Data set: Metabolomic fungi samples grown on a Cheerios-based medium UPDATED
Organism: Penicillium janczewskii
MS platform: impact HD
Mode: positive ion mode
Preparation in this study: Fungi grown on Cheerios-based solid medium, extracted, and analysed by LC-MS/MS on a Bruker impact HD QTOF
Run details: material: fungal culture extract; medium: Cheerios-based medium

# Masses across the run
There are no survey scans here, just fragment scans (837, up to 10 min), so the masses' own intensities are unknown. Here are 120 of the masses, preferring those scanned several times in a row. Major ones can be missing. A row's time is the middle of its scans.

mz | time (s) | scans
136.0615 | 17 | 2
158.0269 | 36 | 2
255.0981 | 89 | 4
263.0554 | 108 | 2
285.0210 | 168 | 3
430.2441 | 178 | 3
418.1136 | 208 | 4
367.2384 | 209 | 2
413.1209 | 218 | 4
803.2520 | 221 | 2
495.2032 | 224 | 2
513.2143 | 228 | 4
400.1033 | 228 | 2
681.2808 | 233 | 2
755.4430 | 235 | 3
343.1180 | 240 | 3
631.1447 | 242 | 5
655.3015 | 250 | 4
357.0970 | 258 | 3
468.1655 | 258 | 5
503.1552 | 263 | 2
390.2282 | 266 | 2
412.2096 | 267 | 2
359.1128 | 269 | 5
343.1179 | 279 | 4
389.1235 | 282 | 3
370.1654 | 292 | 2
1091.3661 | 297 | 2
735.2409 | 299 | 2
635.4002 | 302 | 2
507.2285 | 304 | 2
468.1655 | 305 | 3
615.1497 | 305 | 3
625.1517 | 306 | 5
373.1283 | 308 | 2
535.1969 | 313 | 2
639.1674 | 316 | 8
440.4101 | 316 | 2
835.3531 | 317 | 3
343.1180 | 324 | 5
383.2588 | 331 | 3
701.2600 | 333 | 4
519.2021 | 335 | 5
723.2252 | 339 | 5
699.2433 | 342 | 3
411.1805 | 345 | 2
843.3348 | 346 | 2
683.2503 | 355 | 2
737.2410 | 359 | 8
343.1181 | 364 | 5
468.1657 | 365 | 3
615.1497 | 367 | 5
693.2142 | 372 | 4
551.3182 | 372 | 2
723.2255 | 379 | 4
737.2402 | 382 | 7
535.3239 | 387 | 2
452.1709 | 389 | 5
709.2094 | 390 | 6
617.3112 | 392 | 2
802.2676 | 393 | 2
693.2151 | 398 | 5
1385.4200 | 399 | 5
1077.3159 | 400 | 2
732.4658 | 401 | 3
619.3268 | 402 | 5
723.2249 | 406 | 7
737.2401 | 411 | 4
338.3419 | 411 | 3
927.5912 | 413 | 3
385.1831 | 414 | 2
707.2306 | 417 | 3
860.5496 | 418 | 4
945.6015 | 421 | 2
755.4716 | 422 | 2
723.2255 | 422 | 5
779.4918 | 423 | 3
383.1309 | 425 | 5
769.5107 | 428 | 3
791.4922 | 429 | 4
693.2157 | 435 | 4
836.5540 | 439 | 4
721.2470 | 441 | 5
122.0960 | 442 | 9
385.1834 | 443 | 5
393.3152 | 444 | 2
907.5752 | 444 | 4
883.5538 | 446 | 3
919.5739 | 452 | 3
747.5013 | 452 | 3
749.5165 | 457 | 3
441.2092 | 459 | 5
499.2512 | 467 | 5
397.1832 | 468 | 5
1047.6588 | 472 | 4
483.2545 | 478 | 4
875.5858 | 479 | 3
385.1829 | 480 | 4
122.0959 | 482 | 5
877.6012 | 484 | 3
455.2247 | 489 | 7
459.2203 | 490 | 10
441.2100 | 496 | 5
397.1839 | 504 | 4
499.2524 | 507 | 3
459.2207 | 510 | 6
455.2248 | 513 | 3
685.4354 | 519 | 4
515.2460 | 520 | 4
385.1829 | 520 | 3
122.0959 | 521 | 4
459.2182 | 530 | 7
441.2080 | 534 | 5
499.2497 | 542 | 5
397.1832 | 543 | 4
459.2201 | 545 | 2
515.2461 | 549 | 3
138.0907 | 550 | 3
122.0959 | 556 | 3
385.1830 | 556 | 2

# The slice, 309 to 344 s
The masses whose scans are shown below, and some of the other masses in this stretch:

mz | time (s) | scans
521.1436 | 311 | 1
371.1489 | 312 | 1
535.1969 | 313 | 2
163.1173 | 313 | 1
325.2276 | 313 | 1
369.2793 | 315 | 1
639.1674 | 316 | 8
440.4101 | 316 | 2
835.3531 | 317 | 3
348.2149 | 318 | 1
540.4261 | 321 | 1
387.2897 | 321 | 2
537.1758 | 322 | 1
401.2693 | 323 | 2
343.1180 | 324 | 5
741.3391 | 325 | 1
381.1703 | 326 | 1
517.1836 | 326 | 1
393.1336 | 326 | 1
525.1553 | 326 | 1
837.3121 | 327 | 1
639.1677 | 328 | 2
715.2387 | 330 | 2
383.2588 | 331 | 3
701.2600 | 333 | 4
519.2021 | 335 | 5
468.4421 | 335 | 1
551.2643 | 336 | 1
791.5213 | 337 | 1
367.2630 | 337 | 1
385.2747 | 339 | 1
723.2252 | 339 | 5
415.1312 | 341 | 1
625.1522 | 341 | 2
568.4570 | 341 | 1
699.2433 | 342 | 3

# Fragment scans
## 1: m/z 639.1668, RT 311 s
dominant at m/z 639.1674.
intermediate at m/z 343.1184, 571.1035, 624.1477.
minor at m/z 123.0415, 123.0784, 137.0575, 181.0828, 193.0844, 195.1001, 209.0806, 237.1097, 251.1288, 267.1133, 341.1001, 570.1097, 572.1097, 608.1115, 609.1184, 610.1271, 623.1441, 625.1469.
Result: Best ion formula, uncertain: C34H29Cl2N6O3+. (p = 0.58).
Peak formulas, by exact mass:
  123.0784 = C6H9N3+•
  181.0828 = C6H9N6O+
  193.0844 = C6H14ClN4O+
  195.1001 = C6H16ClN4O+
  237.1097 = C9H13N6O2+
  251.1288 = C15H15N4+
  570.1097 = C30H22Cl2N5O3+ (loss of C4H7N)
  571.1035 = C29H21Cl2N6O3+ (loss of C5H8)
  609.1184 = C32H23Cl2N6O3+ (loss of C2H6)
  610.1271 = C32H24Cl2N6O3+•
  639.1674 = C34H29Cl2N6O3+ precursor

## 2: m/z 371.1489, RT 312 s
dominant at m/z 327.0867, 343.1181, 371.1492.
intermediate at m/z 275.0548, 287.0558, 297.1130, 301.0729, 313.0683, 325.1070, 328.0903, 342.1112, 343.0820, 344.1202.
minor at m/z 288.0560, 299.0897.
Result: C21H23O6+; most likely C21H22O6 as [M+H]+. No structure assigned. (p = 0.89).
Candidates for C21H22O6 [M+H]+, with the chance of each:
  CCC1=C(O)c2c(oc(-c3ccc(O)c(O)c3)cc2=O)C(CC)(CC)C1=O 0.43
  not listed 0.57
Peak formulas, by exact mass:
  275.0548 = C14H11O6+ (loss of C7H12)
  287.0558 = C15H11O6+ (loss of C6H12)
  297.1130 = C18H17O4+ (loss of C3H6O2)
  299.0897 = C17H15O5+ (loss of C4H8O)
  325.1070 = C19H17O5+ (loss of C2H6O)
  327.0867 = C18H15O6+ (loss of C3H8)
  343.1181 = C19H19O6+ (loss of C2H4)
  371.1492 = C21H23O6+ precursor

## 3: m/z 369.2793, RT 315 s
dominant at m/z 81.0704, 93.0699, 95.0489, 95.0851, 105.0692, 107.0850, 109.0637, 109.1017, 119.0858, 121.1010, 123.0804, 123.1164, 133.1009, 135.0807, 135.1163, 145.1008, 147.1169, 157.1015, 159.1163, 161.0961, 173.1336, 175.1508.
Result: The ion is C25H37O2+. (p = 0.99).
Peak formulas, by exact mass:
  81.0704 = C6H9+
  93.0699 = C7H9+
  95.0489 = C6H7O+
  95.0851 = C7H11+
  105.0692 = C8H9+
  107.0850 = C8H11+
  109.0637 = C7H9O+
  109.1017 = C8H13+
  119.0858 = C9H11+
  121.1010 = C9H13+
  123.0804 = C8H11O+
  123.1164 = C9H15+
  133.1009 = C10H13+
  135.0807 = C9H11O+
  135.1163 = C10H15+
  145.1008 = C11H13+
  147.1169 = C11H15+
  157.1015 = C12H13+
  159.1163 = C12H15+
  161.0961 = C11H13O+

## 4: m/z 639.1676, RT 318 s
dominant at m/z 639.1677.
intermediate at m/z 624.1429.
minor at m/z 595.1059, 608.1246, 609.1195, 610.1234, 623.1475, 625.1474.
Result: Neutral losses: CH5N to 608.1246. Candidate ion formulas, none certain: C27H31N2O16+ 0.21.

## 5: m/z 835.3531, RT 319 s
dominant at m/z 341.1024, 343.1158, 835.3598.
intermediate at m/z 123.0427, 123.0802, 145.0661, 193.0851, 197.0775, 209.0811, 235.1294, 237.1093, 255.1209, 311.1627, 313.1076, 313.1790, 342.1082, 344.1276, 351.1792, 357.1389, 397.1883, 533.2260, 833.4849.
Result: Fragments with one fitting formula: 123.0802 C8H11O+.

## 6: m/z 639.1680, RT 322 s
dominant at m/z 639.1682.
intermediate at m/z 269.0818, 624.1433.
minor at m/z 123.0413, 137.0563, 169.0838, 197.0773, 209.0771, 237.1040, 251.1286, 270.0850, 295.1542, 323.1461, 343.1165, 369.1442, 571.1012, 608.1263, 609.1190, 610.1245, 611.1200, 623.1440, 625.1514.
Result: Best ion formula, uncertain: C34H29Cl2N6O3+. (p = 0.58).
Candidates for C34H28Cl2N6O3 [M+H]+, with the chance of each:
  COc1cc(C2c3c(C)nn(-c4ccccc4)c3N=C3C(Nc4cc(Cl)cc(Cl)c4)=Nc4ccccc4N32)cc(OC)c1OC 0.13
  COc1cc(C2c3c(C)nn(-c4ccccc4)c3N=C3C(Nc4ccc(Cl)c(Cl)c4)=Nc4ccccc4N32)cc(OC)c1OC 0.08
  not listed 0.79
Peak formulas, by exact mass:
  197.0773 = C6H9N6O2+
  209.0771 = C7H9N6O2+
  237.1040 = C14H18ClO+
  251.1286 = C15H15N4+
  295.1542 = C17H19N4O+
  571.1012 = C29H21Cl2N6O3+ (loss of C5H8)
  608.1263 = C33H24Cl2N5O3+ (loss of CH5N)
  609.1190 = C32H23Cl2N6O3+ (loss of C2H6)
  624.1433 = C33H26Cl2N6O3+•
  625.1514 = C33H27Cl2N6O3+ (loss of CH2)
  639.1682 = C34H29Cl2N6O3+ precursor

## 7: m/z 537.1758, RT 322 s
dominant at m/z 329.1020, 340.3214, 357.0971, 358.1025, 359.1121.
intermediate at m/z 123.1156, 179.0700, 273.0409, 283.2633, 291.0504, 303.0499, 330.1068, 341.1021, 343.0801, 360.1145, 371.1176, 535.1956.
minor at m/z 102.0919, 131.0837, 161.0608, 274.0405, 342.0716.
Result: The ion is C29H29O10+. (p = 0.91).
Candidates for C29H28O10 [M+H]+, with the chance of each:
  CCOc1cc(O)c2c(=O)c(OCC)c(-c3ccc4c(c3)OC(c3ccc(O)c(OC)c3)C(CO)O4)oc2c1 0.14
  COc1cc(OC)c2c(=O)c(OCC(=O)c3ccc(OC)c(OC)c3)c(-c3ccc(OC)c(OC)c3)oc2c1 0.14
  CCCCOc1cc(O)c2c(=O)c(O)c(-c3ccc4c(c3)OC(c3ccc(O)c(OC)c3)C(CO)O4)oc2c1 0.11
  CCCCOc1c(-c2ccc3c(c2)OC(c2ccc(O)c(OC)c2)C(CO)O3)oc2cc(O)cc(O)c2c1=O 0.05
  CCCCOc1cc(O)cc2oc(-c3ccc4c(c3)OC(c3ccc(O)c(OC)c3)C(CO)O4)c(O)c(=O)c12 0.05
  not listed 0.51
Peak formulas, by exact mass:
  123.1156 = C9H15+
  179.0700 = C10H11O3+
  291.0504 = C14H11O7+
  303.0499 = C15H11O7+
  329.1020 = C18H17O6+
  341.1021 = C19H17O6+
  343.0801 = C18H15O7+
  357.0971 = C19H17O7+
  359.1121 = C19H19O7+

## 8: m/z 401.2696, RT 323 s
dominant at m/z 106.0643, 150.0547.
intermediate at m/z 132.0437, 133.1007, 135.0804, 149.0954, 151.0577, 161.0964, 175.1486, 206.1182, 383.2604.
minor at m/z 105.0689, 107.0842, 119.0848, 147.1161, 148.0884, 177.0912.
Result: C25H37O4+; most likely C25H36O4 as [M+H]+. No structure assigned. Much of the strong signal is not assigned to this ion.

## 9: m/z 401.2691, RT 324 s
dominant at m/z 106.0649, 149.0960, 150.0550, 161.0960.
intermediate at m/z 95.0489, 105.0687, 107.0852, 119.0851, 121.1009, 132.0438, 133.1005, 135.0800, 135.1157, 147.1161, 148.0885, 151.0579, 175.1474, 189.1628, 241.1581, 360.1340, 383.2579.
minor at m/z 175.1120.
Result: C25H37O4+; most likely C25H36O4 as [M+H]+. No structure assigned. Much of the strong signal is not assigned to this ion.

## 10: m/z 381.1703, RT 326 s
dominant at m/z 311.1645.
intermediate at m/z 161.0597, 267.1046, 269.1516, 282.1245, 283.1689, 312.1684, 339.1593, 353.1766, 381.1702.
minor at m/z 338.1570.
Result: C23H25O5+; most likely C23H24O5 as [M+H]+. No structure assigned. (p = 0.92).
Candidates for C23H24O5 [M+H]+, with the chance of each:
  rotiorin, CCC(C)C=C(C)C=CC1=CC2=CC3=C(C(C)=O)C(=O)OC3(C)C(=O)C2=CO1 0.35
  CCC(C)C=C(C)C=CC1=CC2=CC(=O)C3(C)OC(=O)C(C(C)=O)=C3C2=CO1 0.20
  not listed 0.45
Peak formulas, by exact mass:
  161.0597 = C10H9O2+
  283.1689 = C19H23O2+ (loss of C4H2O3)
  311.1645 = C20H23O3+ (loss of C3H2O2)
  339.1593 = C21H23O4+ (loss of C2H2O)
  381.1702 = C23H25O5+ precursor

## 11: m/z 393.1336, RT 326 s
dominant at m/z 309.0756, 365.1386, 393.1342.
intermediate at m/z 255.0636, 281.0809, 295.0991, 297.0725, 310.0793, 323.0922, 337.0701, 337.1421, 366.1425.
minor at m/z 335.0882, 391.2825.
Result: The ion is C23H21O6+. (p = 1.00).
Peak formulas, by exact mass:
  255.0636 = C15H11O4+
  281.0809 = C17H13O4+
  309.0756 = C18H13O5+ (loss of C5H8O)
  323.0922 = C19H15O5+ (loss of C4H6O)
  337.0701 = C19H13O6+ (loss of C4H8)
  337.1421 = C21H21O4+ (loss of C2O2)
  365.1386 = C22H21O5+ (loss of CO)
  393.1342 = C23H21O6+ precursor

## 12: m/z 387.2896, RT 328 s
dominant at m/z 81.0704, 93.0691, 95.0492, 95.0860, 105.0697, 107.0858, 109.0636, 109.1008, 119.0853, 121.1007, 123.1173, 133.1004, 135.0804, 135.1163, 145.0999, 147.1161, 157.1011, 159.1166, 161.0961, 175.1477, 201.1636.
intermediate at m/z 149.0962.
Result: The ion is C25H39O3+. (p = 1.00).
Peak formulas, by exact mass:
  81.0704 = C6H9+
  93.0691 = C7H9+
  95.0492 = C6H7O+
  95.0860 = C7H11+
  105.0697 = C8H9+
  107.0858 = C8H11+
  109.0636 = C7H9O+
  109.1008 = C8H13+
  119.0853 = C9H11+
  121.1007 = C9H13+
  123.1173 = C9H15+
  133.1004 = C10H13+
  135.0804 = C9H11O+
  135.1163 = C10H15+
  147.1161 = C11H15+
  149.0962 = C10H13O+
  157.1011 = C12H13+
  159.1166 = C12H15+
  161.0961 = C11H13O+
  175.1477 = C13H19+
  201.1636 = C15H21+

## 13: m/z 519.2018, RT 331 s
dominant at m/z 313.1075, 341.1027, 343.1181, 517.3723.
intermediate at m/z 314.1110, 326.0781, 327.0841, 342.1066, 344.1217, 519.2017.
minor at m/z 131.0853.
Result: Best ion formula, uncertain: C30H31O8+. (p = 0.81).
Peak formulas, by exact mass:
  131.0853 = C10H11+
  313.1075 = C18H17O5+
  326.0781 = C18H14O6+•
  341.1027 = C19H17O6+
  343.1181 = C19H19O6+
  519.2017 = C30H31O8+ precursor

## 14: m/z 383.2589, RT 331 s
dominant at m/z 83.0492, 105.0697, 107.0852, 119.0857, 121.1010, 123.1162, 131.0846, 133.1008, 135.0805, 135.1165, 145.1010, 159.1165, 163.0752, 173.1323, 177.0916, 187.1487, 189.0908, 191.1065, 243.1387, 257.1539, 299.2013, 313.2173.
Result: Best ion formula, uncertain: C25H35O3+. A better scan would help confirm this. (p = 0.61).
Peak formulas, by exact mass:
  83.0492 = C5H7O+
  105.0697 = C8H9+
  107.0852 = C8H11+
  119.0857 = C9H11+
  121.1010 = C9H13+
  123.1162 = C9H15+
  131.0846 = C10H11+
  133.1008 = C10H13+
  135.0805 = C9H11O+
  135.1165 = C10H15+
  145.1010 = C11H13+
  159.1165 = C12H15+
  163.0752 = C10H11O2+
  173.1323 = C13H17+
  177.0916 = C11H13O2+
  187.1487 = C14H19+
  189.0908 = C12H13O2+
  191.1065 = C12H15O2+
  257.1539 = C17H21O2+
  299.2013 = C20H27O2+ (loss of C5H8O)

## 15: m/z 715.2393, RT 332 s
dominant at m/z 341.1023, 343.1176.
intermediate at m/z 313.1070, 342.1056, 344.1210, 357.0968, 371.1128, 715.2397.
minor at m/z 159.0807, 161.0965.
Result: Candidate ion formulas, none certain: C27H43N2O20+ 0.20.

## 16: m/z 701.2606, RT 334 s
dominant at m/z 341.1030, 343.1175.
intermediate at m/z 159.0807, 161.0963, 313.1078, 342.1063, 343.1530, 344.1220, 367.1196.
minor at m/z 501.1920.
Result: Candidate ion formulas, none certain: C27H45N2O19+ 0.20.

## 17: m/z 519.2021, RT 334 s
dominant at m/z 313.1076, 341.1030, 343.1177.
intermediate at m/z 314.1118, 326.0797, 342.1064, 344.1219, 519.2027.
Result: Best ion formula, uncertain: C30H31O8+.

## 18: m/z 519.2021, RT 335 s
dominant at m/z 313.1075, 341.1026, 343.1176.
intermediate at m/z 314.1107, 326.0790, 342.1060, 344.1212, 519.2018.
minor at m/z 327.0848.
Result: Best ion formula, uncertain: C30H31O8+. (p = 0.81).
Peak formulas, by exact mass:
  313.1075 = C18H17O5+
  326.0790 = C18H14O6+•
  341.1026 = C19H17O6+
  343.1176 = C19H19O6+
  519.2018 = C30H31O8+ precursor

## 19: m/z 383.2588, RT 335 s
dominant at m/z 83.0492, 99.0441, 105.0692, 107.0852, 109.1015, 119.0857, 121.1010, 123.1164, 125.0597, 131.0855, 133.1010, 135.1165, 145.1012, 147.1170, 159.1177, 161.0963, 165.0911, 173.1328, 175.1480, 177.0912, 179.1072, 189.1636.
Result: Best ion formula, uncertain: C25H35O3+. A better scan would help confirm this. (p = 0.62).
Peak formulas, by exact mass:
  83.0492 = C5H7O+
  99.0441 = C5H7O2+
  105.0692 = C8H9+
  107.0852 = C8H11+
  109.1015 = C8H13+
  119.0857 = C9H11+
  121.1010 = C9H13+
  123.1164 = C9H15+
  125.0597 = C7H9O2+
  131.0855 = C10H11+
  133.1010 = C10H13+
  135.1165 = C10H15+
  145.1012 = C11H13+
  147.1170 = C11H15+
  161.0963 = C11H13O+
  165.0911 = C10H13O2+
  173.1328 = C13H17+
  175.1480 = C13H19+
  177.0912 = C11H13O2+
  179.1072 = C11H15O2+
  189.1636 = C14H21+

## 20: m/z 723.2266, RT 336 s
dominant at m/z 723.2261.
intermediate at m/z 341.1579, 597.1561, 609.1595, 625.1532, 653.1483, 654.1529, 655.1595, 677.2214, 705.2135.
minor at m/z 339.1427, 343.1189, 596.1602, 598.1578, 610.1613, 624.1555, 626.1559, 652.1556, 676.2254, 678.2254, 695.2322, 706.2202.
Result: Neutral losses: H2O to 705.2135, CH2O2 to 677.2214. Candidate ion formulas, none certain: C35H43BrF3N2O6+ 0.82; C43H36N2O7P+ 0.17. Top candidate: [M+H]+ of C35H42BrF3N2O6. Under C35H43BrF3N2O6+: peaks explained: 705.2135 C35H41BrF3N2O5+, 695.2322 C34H43BrF3N2O5+, 677.2214 C34H41BrF3N2O4+, 655.1595 C30H35BrF3N2O6+, 653.1483 C30H33BrF3N2O6+, 609.1595 C34H33BrF3O2+.

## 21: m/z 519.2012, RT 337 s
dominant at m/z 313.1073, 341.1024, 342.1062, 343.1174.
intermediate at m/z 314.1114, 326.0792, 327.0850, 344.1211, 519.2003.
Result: Best ion formula, uncertain: C30H31O8+. (p = 0.81).
Peak formulas, by exact mass:
  313.1073 = C18H17O5+
  326.0792 = C18H14O6+•
  327.0850 = C18H15O6+
  341.1024 = C19H17O6+
  343.1174 = C19H19O6+
  519.2003 = C30H31O8+ precursor

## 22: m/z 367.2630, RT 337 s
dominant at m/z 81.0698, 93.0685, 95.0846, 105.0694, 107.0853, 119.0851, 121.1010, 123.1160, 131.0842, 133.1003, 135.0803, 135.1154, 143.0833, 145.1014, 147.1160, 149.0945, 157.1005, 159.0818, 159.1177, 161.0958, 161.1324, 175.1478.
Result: The ion is C25H35O2+. (p = 0.99).
Candidates, with the chance of each:
  CC(C=O)=CC=CC=C(C)C=CC=C(C)C=CC1C(C)=CC(O)CC1(C)C as [M+H]+ 0.19
  CC(C=O)=CC=CC=C(C)C=CC=C(C)C=CC1(O)C(C)(C)CCCC1(C)O as [M+H-H2O]+ 0.08
  not listed 0.73
Peak formulas, by exact mass:
  81.0698 = C6H9+
  95.0846 = C7H11+
  105.0694 = C8H9+
  107.0853 = C8H11+
  119.0851 = C9H11+
  121.1010 = C9H13+
  123.1160 = C9H15+
  133.1003 = C10H13+
  135.0803 = C9H11O+
  145.1014 = C11H13+
  147.1160 = C11H15+
  157.1005 = C12H13+
  161.0958 = C11H13O+
  161.1324 = C12H17+
  175.1478 = C13H19+

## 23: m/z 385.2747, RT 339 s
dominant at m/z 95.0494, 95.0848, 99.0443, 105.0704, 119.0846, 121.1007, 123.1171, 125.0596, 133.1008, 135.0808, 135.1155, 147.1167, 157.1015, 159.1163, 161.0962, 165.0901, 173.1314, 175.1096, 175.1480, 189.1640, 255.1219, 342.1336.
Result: Best ion formula, uncertain: C25H37O3+. (p = 0.84).
Peak formulas, by exact mass:
  95.0494 = C6H7O+
  95.0848 = C7H11+
  99.0443 = C5H7O2+
  105.0704 = C8H9+
  119.0846 = C9H11+
  121.1007 = C9H13+
  123.1171 = C9H15+
  125.0596 = C7H9O2+
  133.1008 = C10H13+
  135.0808 = C9H11O+
  147.1167 = C11H15+
  157.1015 = C12H13+
  159.1163 = C12H15+
  161.0962 = C11H13O+
  165.0901 = C10H13O2+
  173.1314 = C13H17+
  175.1480 = C13H19+
  189.1640 = C14H21+

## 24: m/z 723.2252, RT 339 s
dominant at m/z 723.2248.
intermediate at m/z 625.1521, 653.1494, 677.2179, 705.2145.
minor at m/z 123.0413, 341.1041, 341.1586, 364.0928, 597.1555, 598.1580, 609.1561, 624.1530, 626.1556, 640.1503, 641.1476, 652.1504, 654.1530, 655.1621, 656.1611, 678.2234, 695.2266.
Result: Neutral losses: H2O to 705.2145, CO to 695.2266, CH2O2 to 677.2179, C5H8 to 655.1621.

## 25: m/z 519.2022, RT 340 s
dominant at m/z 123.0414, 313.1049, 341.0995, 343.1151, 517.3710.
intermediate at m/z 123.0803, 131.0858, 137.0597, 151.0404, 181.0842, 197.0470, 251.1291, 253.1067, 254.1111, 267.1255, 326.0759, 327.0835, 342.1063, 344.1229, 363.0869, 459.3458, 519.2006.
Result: Best ion formula, uncertain: C30H31O8+. A better scan would help confirm this.

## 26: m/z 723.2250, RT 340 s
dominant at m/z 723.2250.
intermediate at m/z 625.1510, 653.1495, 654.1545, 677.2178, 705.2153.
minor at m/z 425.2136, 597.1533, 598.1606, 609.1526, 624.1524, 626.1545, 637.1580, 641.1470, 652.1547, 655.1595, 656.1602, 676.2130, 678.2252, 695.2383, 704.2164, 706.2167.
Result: Neutral losses: CH2O2 to 677.2178, C5H8 to 655.1595.

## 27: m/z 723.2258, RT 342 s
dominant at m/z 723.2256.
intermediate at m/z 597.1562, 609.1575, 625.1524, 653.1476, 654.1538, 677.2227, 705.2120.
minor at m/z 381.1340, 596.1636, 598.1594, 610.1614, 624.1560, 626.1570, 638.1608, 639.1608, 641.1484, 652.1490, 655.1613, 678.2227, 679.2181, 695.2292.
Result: Formula only (level 4): C43H27FN8O3, [M+H]+.
Peak formulas, by exact mass:
  597.1562 = C36H18FN8O+
  638.1608 = C40H21FN5O3+ (loss of C3H7N3)
  652.1490 = C39H19FN7O3+ (loss of C4H9N)
  654.1538 = C38H19FN8O3+•
  655.1613 = C38H20FN8O3+ (loss of C5H8)
  677.2227 = C42H26FN8O+ (loss of CH2O2)
  678.2227 = C42H28N7O3+ (loss of CFN)
  679.2181 = C41H27N8O3+ (loss of C2HF)
  695.2292 = C42H28FN8O2+ (loss of CO)
  705.2120 = C43H26FN8O2+ (loss of H2O)
  723.2256 = C43H28FN8O3+ precursor

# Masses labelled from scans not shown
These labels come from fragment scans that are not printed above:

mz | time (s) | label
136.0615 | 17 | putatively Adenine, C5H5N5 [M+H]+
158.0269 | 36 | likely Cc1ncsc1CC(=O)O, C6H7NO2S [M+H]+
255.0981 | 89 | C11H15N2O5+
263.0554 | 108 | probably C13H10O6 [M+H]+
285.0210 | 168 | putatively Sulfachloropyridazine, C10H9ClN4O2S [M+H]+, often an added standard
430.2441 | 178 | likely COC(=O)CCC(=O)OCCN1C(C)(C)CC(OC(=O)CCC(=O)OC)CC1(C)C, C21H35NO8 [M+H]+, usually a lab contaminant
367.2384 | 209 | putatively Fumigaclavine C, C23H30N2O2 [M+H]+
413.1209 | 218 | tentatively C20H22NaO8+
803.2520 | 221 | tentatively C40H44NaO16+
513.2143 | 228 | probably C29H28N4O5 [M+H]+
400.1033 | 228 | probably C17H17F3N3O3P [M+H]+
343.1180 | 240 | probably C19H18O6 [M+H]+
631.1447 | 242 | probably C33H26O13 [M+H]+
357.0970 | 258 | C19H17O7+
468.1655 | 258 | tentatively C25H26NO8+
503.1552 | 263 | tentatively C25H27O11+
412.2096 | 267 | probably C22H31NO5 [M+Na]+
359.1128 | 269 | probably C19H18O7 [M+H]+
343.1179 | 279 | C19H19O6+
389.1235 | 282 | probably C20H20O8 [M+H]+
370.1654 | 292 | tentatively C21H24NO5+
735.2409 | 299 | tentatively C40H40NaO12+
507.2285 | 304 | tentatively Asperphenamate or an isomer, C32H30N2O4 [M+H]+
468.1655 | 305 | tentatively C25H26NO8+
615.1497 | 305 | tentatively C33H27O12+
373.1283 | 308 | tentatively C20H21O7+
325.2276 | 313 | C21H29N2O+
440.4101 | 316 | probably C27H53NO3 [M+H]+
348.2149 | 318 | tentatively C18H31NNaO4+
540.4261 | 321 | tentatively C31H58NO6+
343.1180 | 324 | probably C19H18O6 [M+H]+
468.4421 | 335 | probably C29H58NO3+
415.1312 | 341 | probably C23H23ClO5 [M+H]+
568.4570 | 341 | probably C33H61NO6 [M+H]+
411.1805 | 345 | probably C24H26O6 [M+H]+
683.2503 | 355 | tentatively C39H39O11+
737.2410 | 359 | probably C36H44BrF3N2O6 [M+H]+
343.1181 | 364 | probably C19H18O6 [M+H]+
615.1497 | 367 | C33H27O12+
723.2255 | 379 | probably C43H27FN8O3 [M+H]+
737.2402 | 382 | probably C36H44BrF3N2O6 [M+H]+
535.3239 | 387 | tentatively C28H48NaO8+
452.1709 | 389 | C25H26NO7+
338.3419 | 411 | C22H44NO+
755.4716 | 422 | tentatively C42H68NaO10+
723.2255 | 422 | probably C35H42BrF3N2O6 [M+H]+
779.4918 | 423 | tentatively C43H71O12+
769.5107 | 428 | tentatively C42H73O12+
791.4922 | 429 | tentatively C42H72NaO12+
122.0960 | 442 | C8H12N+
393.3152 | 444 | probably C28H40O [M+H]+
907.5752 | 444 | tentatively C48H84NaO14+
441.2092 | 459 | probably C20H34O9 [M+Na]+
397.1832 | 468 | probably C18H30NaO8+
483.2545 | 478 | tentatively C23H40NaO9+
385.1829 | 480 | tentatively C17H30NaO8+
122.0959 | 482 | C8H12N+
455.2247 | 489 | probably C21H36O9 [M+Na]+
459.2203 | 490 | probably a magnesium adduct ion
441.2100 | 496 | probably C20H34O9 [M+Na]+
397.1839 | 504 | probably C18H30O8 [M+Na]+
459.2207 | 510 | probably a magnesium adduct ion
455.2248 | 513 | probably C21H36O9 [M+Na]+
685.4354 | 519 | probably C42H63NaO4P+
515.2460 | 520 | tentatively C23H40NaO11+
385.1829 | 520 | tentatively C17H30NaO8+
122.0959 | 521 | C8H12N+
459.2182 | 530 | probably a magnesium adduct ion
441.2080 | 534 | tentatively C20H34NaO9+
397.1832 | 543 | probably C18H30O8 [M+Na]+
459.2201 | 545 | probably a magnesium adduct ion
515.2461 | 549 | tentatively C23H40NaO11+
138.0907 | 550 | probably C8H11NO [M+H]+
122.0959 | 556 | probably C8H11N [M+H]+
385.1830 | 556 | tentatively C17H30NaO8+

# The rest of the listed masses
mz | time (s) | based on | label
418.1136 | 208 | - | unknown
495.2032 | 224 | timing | probably [M+H-H2O]+ of the molecule that gives 513.2143 (C29H28N4O5)
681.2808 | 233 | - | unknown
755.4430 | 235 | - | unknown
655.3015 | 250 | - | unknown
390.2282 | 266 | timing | probably [M+H]+ of the molecule that gives 412.2096 (C22H31NO5)
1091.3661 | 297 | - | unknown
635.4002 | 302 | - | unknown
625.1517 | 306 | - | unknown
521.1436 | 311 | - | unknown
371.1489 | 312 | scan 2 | probably C21H22O6 [M+H]+
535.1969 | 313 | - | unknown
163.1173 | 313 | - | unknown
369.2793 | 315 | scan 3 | C25H37O2+
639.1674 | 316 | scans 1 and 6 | tentatively C34H29Cl2N6O3+
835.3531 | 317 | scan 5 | unknown
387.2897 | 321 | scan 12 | C25H39O3+
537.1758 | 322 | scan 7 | C29H29O10+
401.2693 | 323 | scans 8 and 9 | probably C25H36O4 [M+H]+ (the spectrum may be mixed)
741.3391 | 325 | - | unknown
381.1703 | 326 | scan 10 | probably C23H24O5 [M+H]+
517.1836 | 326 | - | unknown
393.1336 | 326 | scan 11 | C23H21O6+
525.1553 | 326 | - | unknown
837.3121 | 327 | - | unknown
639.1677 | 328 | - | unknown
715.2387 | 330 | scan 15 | unknown
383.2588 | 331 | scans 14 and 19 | tentatively C25H35O3+
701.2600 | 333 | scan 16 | unknown
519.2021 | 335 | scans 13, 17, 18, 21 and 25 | tentatively C30H31O8+
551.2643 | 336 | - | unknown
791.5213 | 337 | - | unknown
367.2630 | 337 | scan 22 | C25H35O2+
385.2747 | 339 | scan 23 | tentatively C25H37O3+
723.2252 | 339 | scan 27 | probably C43H27FN8O3 [M+H]+
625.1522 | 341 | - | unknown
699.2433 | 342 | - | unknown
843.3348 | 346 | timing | probably [2M+Na]+ of the molecule that gives 411.1805 (C24H26O6)
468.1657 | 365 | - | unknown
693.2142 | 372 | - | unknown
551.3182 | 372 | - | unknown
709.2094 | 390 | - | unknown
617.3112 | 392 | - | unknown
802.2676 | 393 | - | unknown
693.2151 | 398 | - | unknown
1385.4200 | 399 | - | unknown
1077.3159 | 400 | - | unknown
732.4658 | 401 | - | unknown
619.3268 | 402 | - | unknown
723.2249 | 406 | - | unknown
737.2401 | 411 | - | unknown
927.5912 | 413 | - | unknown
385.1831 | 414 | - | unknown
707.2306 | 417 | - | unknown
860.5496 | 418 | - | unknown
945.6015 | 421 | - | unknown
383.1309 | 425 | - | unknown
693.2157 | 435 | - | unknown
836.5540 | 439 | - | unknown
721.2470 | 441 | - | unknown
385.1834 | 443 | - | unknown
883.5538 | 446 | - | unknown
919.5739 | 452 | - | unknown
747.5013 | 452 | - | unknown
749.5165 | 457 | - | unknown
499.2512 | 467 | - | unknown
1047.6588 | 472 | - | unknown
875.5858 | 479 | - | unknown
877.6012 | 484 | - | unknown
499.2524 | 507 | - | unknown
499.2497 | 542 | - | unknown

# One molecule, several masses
- At 228 s, 2 masses probably come from one molecule, C29H28N4O5: 513.2143 [M+H]+ and 495.2032 [M+H-H2O]+.
- At 267 s, 2 masses probably come from one molecule, C22H31NO5: 412.2096 [M+Na]+ and 390.2282 [M+H]+.
- At 345 s, 2 masses probably come from one molecule, C24H26O6: 411.1805 [M+H]+ and 843.3348 [2M+Na]+.